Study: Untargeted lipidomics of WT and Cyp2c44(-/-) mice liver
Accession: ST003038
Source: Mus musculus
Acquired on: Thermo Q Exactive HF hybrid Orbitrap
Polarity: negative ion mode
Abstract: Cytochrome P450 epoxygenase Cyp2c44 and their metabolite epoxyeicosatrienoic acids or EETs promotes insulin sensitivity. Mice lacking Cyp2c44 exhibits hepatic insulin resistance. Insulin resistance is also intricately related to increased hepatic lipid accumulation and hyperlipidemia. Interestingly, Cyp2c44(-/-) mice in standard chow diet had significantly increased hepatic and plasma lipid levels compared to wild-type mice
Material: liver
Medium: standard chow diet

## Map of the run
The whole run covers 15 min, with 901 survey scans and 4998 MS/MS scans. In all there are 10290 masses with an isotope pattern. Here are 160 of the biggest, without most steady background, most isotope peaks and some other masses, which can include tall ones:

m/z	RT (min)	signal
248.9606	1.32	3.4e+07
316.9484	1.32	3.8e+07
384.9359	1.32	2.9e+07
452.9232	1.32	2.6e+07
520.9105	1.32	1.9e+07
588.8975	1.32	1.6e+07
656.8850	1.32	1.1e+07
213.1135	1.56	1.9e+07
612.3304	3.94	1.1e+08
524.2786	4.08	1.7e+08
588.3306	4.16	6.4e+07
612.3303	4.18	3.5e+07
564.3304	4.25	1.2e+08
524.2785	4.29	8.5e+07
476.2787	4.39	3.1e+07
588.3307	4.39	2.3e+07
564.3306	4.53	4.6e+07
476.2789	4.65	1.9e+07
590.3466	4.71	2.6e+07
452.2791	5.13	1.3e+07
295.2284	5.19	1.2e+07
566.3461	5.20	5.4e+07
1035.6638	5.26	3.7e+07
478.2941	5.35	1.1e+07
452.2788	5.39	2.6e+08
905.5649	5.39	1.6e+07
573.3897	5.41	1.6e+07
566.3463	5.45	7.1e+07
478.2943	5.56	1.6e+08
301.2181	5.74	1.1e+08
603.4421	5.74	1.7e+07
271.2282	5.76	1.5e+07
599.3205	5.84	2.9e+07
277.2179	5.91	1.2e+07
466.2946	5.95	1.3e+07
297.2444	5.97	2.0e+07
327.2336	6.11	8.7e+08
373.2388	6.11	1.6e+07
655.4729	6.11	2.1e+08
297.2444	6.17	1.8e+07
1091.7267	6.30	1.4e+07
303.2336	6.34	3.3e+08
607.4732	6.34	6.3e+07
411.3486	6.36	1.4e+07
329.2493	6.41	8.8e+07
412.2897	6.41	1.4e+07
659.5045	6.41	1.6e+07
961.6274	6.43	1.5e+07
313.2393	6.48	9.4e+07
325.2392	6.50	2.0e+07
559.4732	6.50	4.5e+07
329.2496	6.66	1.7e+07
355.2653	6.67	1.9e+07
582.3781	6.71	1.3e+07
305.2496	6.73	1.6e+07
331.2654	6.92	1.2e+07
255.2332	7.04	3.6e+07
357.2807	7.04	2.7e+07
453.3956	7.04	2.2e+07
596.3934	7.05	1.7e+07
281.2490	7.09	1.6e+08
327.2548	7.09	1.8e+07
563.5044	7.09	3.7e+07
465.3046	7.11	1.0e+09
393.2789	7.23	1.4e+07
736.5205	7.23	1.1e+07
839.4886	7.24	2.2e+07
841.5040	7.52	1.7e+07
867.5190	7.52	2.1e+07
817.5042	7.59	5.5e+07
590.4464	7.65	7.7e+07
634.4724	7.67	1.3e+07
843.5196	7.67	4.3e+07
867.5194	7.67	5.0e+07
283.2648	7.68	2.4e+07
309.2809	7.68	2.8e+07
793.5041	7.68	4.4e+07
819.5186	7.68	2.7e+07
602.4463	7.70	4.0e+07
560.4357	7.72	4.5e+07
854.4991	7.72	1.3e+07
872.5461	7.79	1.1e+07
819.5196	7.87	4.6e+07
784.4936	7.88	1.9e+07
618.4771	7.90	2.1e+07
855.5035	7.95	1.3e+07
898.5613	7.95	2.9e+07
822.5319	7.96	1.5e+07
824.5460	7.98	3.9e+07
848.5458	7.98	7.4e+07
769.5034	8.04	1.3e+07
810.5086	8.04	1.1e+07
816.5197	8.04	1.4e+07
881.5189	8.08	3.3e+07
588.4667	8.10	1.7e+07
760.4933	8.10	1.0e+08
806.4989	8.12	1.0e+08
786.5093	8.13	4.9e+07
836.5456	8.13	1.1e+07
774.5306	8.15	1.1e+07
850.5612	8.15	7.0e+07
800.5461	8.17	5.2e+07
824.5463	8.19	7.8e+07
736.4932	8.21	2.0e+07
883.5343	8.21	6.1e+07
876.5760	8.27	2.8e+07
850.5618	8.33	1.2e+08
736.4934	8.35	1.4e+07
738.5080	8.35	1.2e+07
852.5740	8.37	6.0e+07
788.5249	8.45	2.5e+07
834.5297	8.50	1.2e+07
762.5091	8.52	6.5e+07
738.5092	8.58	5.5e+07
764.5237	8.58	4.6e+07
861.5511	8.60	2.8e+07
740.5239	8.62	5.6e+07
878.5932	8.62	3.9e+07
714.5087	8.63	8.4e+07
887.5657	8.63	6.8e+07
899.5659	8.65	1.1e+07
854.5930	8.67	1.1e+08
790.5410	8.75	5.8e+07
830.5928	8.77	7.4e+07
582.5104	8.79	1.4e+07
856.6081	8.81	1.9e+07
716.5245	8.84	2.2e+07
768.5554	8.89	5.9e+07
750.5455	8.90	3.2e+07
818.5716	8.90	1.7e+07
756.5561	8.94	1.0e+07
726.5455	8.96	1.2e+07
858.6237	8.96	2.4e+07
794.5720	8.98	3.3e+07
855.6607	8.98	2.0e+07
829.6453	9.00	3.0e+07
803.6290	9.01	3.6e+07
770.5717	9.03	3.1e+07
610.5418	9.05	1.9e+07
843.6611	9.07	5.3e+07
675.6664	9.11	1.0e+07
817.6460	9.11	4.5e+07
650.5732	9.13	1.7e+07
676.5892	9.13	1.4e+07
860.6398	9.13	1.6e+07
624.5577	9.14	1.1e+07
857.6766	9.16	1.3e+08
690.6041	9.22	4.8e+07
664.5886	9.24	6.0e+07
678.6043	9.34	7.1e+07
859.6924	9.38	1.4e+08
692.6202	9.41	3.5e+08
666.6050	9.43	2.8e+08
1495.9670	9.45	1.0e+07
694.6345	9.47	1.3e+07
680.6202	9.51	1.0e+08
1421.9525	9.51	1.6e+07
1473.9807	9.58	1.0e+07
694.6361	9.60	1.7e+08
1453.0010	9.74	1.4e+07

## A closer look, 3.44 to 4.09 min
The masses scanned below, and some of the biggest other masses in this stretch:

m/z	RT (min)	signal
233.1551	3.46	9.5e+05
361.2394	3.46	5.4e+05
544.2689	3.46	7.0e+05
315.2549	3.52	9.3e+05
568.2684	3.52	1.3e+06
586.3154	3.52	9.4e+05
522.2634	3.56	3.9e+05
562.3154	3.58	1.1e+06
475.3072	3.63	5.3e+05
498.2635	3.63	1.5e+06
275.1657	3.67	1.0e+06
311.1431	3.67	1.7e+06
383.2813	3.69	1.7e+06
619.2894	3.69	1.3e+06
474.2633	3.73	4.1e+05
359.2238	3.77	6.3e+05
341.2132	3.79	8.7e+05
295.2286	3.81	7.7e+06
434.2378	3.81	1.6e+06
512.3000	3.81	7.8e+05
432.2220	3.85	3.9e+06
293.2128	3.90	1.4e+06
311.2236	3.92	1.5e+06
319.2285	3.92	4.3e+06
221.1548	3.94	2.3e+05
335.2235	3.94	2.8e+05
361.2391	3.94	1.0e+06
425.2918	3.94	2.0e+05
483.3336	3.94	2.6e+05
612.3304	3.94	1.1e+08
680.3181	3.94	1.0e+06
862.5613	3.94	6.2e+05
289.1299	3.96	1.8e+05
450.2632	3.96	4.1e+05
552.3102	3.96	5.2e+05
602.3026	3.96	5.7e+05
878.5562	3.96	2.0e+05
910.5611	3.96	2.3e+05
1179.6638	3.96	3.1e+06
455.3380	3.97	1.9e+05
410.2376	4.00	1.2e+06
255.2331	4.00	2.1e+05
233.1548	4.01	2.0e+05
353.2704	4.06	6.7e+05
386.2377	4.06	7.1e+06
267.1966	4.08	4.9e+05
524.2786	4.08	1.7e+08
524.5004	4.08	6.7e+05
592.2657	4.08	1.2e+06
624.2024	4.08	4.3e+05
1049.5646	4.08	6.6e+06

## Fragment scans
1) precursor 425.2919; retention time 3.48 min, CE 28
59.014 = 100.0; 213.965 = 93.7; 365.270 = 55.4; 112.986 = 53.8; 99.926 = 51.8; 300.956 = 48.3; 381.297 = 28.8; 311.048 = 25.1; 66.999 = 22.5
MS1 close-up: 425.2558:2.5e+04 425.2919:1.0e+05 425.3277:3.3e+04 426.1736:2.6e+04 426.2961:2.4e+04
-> Tentative composition C24H41O6-. The spectrum may be mixed.

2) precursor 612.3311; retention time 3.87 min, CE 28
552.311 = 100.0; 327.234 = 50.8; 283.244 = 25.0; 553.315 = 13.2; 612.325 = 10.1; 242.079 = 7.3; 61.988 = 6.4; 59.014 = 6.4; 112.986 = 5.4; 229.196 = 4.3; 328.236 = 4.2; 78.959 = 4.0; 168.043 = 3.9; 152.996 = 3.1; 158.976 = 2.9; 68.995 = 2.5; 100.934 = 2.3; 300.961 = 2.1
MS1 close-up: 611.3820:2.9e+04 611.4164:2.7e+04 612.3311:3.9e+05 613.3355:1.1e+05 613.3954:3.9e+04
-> lysophosphatidylcholine; LPC 22:6; C30H50NO7P; [M+HCOO]-.
Peak formulas, by exact mass:
- m/z 612.325 C31H51NO9P- precursor
- m/z 552.311 C29H47NO7P- (C2H4O2 lost)
- m/z 327.234 C22H31O2-
- m/z 283.244 C21H31-
- m/z 229.196 C17H25-
- m/z 78.959 O3P-
- m/z 59.014 C2H3O2-

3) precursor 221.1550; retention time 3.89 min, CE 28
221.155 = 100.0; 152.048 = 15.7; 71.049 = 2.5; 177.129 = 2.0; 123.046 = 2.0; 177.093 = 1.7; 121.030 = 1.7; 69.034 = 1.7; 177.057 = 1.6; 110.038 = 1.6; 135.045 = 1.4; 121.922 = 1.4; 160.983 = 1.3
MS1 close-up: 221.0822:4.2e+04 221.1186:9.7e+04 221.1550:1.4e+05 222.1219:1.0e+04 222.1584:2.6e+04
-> Tentative composition C14H21O2-. This scan alone may not settle the call.

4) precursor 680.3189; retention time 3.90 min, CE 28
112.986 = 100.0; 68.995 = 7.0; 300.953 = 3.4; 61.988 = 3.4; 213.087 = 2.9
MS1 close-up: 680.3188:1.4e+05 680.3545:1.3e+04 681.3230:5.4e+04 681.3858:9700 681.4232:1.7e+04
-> Comes out with scan 2, and the two masses fit one molecule, C30H50NO7P, as [M+HCOO]- there and [M+HCOO+HCOONa]- here. So this ion is probably C32H52NNaO11P-.
Peak formulas, by exact mass:
- m/z 112.986 C2H2NaO4-
- m/z 68.995 CH2NaO2-

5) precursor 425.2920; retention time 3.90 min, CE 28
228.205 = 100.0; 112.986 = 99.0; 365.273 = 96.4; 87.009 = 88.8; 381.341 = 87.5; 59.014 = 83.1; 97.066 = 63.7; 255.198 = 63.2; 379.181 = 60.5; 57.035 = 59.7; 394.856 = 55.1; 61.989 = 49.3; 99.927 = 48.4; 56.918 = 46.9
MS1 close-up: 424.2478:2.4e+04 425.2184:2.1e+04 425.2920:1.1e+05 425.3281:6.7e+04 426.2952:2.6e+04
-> Tentative composition C24H41O6-. This ion alone may not settle the call. The spectrum may be mixed.

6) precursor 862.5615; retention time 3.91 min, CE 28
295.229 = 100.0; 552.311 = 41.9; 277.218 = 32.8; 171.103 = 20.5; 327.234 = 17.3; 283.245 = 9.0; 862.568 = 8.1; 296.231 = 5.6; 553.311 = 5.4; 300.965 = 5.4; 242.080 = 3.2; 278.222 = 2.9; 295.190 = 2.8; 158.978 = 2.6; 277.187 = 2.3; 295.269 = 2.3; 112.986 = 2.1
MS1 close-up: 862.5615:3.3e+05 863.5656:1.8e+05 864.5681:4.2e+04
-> Likely the lipid PC 40:7;O2 (C48H82NO10P, [M-H]-).
Peak formulas, by exact mass:
- m/z 862.568 C48H81NO10P- precursor
- m/z 552.311 C29H47NO7P-
- m/z 327.234 C22H31O2-
- m/z 295.229 C18H31O3-
- m/z 283.245 C21H31-
- m/z 277.218 C18H29O2-
- m/z 171.103 C9H15O3-

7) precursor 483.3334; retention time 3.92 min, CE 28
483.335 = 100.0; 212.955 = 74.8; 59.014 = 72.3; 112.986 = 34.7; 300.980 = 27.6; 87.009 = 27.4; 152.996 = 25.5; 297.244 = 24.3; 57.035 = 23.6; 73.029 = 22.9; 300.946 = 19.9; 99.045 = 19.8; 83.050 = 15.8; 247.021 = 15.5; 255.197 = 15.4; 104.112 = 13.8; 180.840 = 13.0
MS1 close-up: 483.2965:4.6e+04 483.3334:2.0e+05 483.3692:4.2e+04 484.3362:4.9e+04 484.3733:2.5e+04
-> Tentative composition C27H47O7-. This scan alone may not settle the call.

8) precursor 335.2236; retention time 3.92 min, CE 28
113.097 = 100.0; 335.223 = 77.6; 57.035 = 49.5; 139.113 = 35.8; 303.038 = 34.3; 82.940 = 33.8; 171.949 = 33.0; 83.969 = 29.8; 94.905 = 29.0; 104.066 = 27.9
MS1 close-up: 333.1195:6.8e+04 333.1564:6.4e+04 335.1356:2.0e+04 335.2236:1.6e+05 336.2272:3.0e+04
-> Composition C20H31O4-; not identified further.

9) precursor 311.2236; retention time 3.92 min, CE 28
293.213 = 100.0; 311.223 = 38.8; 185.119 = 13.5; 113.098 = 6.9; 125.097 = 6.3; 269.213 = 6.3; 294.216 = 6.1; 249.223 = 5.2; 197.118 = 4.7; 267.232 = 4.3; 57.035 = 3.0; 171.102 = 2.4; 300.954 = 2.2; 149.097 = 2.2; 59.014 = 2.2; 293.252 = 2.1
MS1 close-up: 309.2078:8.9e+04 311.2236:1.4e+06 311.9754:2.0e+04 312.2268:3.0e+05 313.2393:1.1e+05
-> Likely formula C18H32O4 ([M-H]-, ion C18H31O4-). Likely class: Fatty Acyls.
Peak formulas, by exact mass:
- m/z 311.223 C18H31O4- precursor
- m/z 293.213 C18H29O3- (H2O lost)
- m/z 269.213 C16H29O3- (C2H2O lost)
- m/z 249.223 C17H29O- (CH2O3 lost)
- m/z 197.118 C11H17O3-
- m/z 185.119 C10H17O3-
- m/z 125.097 C8H13O-
- m/z 113.098 C7H13O-

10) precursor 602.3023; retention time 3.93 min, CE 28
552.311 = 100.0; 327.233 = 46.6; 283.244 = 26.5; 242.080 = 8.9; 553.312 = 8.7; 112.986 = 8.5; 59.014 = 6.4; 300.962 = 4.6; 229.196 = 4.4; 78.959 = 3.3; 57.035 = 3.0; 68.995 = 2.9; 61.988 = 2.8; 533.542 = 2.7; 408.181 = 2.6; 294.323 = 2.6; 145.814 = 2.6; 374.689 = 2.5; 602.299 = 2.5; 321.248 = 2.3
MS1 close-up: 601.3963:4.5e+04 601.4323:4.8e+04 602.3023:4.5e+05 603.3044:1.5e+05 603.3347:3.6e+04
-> Comes out with scan 2, and the two masses fit one molecule, C30H50NO7P, as [M+HCOO]- there and [M+Cl]- here. So this ion is probably C30H50ClNO7P-.

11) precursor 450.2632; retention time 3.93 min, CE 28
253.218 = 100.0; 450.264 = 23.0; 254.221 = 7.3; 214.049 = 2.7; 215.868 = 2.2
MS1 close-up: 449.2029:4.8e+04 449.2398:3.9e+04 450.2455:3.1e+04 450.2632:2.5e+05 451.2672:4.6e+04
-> Level 3: LPE 16:1 | C21H42NO7P | [M-H]-.
Peak formulas, by exact mass:
- m/z 450.264 C21H41NO7P- precursor
- m/z 253.218 C16H29O2-

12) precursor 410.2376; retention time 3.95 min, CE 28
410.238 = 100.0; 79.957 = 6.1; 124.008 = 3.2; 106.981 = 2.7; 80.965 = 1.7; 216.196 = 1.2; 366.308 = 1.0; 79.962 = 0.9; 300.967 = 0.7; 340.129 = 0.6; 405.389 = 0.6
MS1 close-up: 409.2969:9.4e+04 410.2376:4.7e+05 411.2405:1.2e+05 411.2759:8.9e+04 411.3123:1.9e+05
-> Tentatively the lipid FA 20:4 amide of taurine (C22H37NO4S, [M-H]-).
Peak formulas, by exact mass:
- m/z 410.238 C22H36NO4S- precursor
- m/z 216.196 C12H26NO2-
- m/z 124.008 C2H6NO3S-
- m/z 106.981 C2H3O3S-
- m/z 80.965 HO3S-

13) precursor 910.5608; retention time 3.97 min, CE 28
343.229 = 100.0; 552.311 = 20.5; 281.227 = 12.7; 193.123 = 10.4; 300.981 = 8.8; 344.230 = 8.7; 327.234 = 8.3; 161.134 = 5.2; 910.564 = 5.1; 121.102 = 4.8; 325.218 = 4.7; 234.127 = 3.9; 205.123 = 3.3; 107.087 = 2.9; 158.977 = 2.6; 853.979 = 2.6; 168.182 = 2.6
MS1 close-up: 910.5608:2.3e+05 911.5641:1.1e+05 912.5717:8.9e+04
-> Tentatively the lipid PE 46:11 (C51H80NO8P, [M+HCOO]-).
Peak formulas, by exact mass:
- m/z 910.564 C52H81NO10P- precursor
- m/z 552.311 C29H47NO7P-
- m/z 343.229 C22H31O3-
- m/z 327.234 C22H31O2-
- m/z 325.218 C22H29O2-
- m/z 193.123 C12H17O2-
- m/z 161.134 C12H17-
- m/z 121.102 C9H13-

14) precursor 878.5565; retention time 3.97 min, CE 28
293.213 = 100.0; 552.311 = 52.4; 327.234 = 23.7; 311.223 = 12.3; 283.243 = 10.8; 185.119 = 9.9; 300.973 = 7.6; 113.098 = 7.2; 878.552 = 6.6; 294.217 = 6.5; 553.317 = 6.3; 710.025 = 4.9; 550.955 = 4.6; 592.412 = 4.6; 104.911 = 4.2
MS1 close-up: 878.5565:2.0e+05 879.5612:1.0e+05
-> Tentative composition C48H81NO11P-.
Peak formulas, by exact mass:
- m/z 878.552 C48H81NO11P- precursor
- m/z 552.311 C29H47NO7P-
- m/z 327.234 C22H31O2-
- m/z 311.223 C18H31O4-
- m/z 293.213 C18H29O3-
- m/z 283.243 C21H31-
- m/z 185.119 C10H17O3-
- m/z 113.098 C7H13O-

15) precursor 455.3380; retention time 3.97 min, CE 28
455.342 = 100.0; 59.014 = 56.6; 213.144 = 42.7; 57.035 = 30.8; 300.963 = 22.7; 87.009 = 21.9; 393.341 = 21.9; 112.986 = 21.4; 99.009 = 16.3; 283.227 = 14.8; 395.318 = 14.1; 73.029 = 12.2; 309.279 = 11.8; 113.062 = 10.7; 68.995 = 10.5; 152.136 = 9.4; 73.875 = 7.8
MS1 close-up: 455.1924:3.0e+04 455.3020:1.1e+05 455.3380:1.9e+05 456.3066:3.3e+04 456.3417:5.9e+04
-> Neutral losses: C6H10O4 to 309.279. By mass alone: 113.062 C6H9O2-, 99.009 C4H3O3-, 87.009 C3H3O3-, 59.014 C2H3O2-, 57.035 C3H5O-. No formula scored well. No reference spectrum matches.

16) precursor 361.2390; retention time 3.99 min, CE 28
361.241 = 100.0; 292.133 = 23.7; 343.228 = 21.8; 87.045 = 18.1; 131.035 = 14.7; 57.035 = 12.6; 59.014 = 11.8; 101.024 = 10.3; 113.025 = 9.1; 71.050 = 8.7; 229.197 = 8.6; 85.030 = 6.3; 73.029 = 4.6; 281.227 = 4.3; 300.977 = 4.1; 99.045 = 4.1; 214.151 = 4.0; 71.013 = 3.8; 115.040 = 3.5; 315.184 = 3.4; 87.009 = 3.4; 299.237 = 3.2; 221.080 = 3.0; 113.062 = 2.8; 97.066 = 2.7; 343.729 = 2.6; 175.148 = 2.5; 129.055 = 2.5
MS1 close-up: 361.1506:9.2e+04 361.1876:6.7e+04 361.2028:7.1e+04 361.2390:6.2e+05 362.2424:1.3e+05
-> Composition C22H33O4-; not identified further.
Peak formulas, by exact mass:
- m/z 361.241 C22H33O4- precursor
- m/z 343.228 C22H31O3- (H2O lost)
- m/z 281.227 C21H29- (CH4O4 lost)
- m/z 229.197 C17H25-
- m/z 131.035 C5H7O4-
- m/z 129.055 C6H9O3-
- m/z 115.040 C5H7O3-
- m/z 113.062 C6H9O2-
- m/z 113.025 C5H5O3-
- m/z 101.024 C4H5O3-
- m/z 99.045 C5H7O2-
- m/z 97.066 C6H9O-
- m/z 87.045 C4H7O2-
- m/z 87.009 C3H3O3-
- m/z 85.030 C4H5O2-
- m/z 73.029 C3H5O2-
- m/z 71.050 C4H7O-
- m/z 71.013 C3H3O2-
- m/z 59.014 C2H3O2-
- m/z 57.035 C3H5O-

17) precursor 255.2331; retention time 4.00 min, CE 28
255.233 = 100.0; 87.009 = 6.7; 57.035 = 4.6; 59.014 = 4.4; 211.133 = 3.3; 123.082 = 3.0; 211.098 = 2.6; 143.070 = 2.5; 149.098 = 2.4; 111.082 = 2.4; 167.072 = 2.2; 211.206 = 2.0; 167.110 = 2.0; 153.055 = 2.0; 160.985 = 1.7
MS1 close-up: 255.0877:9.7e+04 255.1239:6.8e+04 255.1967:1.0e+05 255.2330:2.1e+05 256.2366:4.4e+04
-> Likely formula C16H32O2 ([M-H]-, ion C16H31O2-). The spectrum may be mixed.

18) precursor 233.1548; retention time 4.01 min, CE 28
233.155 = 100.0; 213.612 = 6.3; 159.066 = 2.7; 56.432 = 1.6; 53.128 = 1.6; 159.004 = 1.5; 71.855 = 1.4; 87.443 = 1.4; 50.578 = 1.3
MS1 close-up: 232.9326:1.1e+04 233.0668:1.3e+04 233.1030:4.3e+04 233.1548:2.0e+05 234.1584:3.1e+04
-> Composition C15H21O2-; not identified further. This scan alone may not settle the call.

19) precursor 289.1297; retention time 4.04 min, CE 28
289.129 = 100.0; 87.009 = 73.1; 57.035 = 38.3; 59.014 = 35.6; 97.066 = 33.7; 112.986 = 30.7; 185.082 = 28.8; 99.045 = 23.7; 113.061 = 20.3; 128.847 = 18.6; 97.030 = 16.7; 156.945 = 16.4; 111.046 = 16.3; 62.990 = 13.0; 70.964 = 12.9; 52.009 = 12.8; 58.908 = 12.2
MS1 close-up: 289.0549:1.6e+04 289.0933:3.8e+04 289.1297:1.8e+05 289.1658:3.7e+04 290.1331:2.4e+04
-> Tentative composition C13H21O7-.
Peak formulas, by exact mass:
- m/z 289.129 C13H21O7- precursor
- m/z 185.082 C9H13O4-
- m/z 113.061 C6H9O2-
- m/z 111.046 C6H7O2-
- m/z 99.045 C5H7O2-
- m/z 97.066 C6H9O-
- m/z 97.030 C5H5O2-
- m/z 87.009 C3H3O3-
- m/z 59.014 C2H3O2-
- m/z 57.035 C3H5O-

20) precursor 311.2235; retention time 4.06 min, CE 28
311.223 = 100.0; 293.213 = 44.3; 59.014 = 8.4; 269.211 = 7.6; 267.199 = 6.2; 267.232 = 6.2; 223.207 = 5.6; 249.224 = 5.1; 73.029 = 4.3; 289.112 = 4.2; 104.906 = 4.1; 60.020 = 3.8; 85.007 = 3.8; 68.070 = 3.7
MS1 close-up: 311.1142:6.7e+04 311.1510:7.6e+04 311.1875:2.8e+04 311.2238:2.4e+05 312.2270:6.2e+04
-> Likely formula C18H32O4 ([M-H]-, ion C18H31O4-).
Peak formulas, by exact mass:
- m/z 311.223 C18H31O4- precursor
- m/z 293.213 C18H29O3- (H2O lost)
- m/z 223.207 C15H27O- (C3H4O3 lost)
- m/z 73.029 C3H5O2-
- m/z 59.014 C2H3O2-

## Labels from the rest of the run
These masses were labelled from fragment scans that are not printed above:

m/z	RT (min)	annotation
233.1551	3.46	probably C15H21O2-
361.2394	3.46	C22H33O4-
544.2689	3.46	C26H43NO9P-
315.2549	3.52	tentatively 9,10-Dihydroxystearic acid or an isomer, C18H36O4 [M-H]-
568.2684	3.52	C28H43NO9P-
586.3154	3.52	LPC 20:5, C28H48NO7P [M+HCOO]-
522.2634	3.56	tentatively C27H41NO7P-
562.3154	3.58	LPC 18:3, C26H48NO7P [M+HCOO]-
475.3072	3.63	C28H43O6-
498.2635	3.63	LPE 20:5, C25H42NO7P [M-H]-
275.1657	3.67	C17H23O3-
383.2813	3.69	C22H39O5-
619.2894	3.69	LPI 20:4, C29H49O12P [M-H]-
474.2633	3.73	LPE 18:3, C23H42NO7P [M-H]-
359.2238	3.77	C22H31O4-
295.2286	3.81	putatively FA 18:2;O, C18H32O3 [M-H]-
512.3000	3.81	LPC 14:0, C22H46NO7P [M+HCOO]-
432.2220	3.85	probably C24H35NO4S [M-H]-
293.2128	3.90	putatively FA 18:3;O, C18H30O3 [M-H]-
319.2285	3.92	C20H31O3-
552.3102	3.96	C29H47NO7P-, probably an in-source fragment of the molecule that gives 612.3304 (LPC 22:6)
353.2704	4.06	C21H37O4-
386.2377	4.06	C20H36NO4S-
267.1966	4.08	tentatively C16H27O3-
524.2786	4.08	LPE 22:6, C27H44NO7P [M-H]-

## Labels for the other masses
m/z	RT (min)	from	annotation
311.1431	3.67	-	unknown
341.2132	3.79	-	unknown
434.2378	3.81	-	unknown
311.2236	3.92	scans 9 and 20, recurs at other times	probably C18H32O4 [M-H]- (perhaps background, or a peak's tail)
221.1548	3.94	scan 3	tentatively C14H21O2-
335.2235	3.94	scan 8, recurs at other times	probably C20H31O4- (perhaps background, or a peak's tail)
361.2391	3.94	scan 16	C22H33O4-
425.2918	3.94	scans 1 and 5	tentatively C24H41O6- (the spectrum may be mixed)
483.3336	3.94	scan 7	tentatively C27H47O7-
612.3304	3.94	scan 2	LPC 22:6, C30H50NO7P [M+HCOO]-
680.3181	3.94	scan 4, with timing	probably [M+HCOO+HCOONa]- of the molecule that gives 612.3304 (LPC 22:6)
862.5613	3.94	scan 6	likely PC 40:7;O2, C48H82NO10P [M-H]-
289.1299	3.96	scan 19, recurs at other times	tentatively C13H21O7- (perhaps background, or a peak's tail)
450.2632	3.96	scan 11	LPE 16:1, C21H42NO7P [M-H]-
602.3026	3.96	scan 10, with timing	probably [M+Cl]- of the molecule that gives 612.3304 (LPC 22:6)
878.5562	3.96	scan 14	tentatively C48H81NO11P-
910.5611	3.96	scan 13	tentatively PE 46:11, C51H80NO8P [M+HCOO]-
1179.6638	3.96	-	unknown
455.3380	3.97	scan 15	unknown
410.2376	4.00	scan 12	tentatively FA 20:4 amide of taurine, C22H37NO4S [M-H]-
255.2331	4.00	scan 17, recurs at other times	probably C16H32O2 [M-H]- (the spectrum may be mixed) (perhaps background, or a peak's tail)
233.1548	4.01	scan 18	probably C15H21O2-
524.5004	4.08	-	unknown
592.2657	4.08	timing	probably [M-H+HCOONa]- of the molecule that gives 524.2786 (LPE 22:6)
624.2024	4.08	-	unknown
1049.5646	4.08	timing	probably [2M-H]- of the molecule that gives 524.2786 (LPE 22:6)

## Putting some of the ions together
- At 3.94 min, 4 masses probably come from one molecule, LPC 22:6 (C30H50NO7P): 612.3304 [M+HCOO]-, 602.3026 [M+Cl]-, 680.3181 [M+HCOO+HCOONa]- and 552.3102 fragment.
- At 4.08 min, 3 masses probably come from one molecule, LPE 22:6 (C27H44NO7P): 524.2786 [M-H]-, 592.2657 [M-H+HCOONa]- and 1049.5646 [2M-H]-.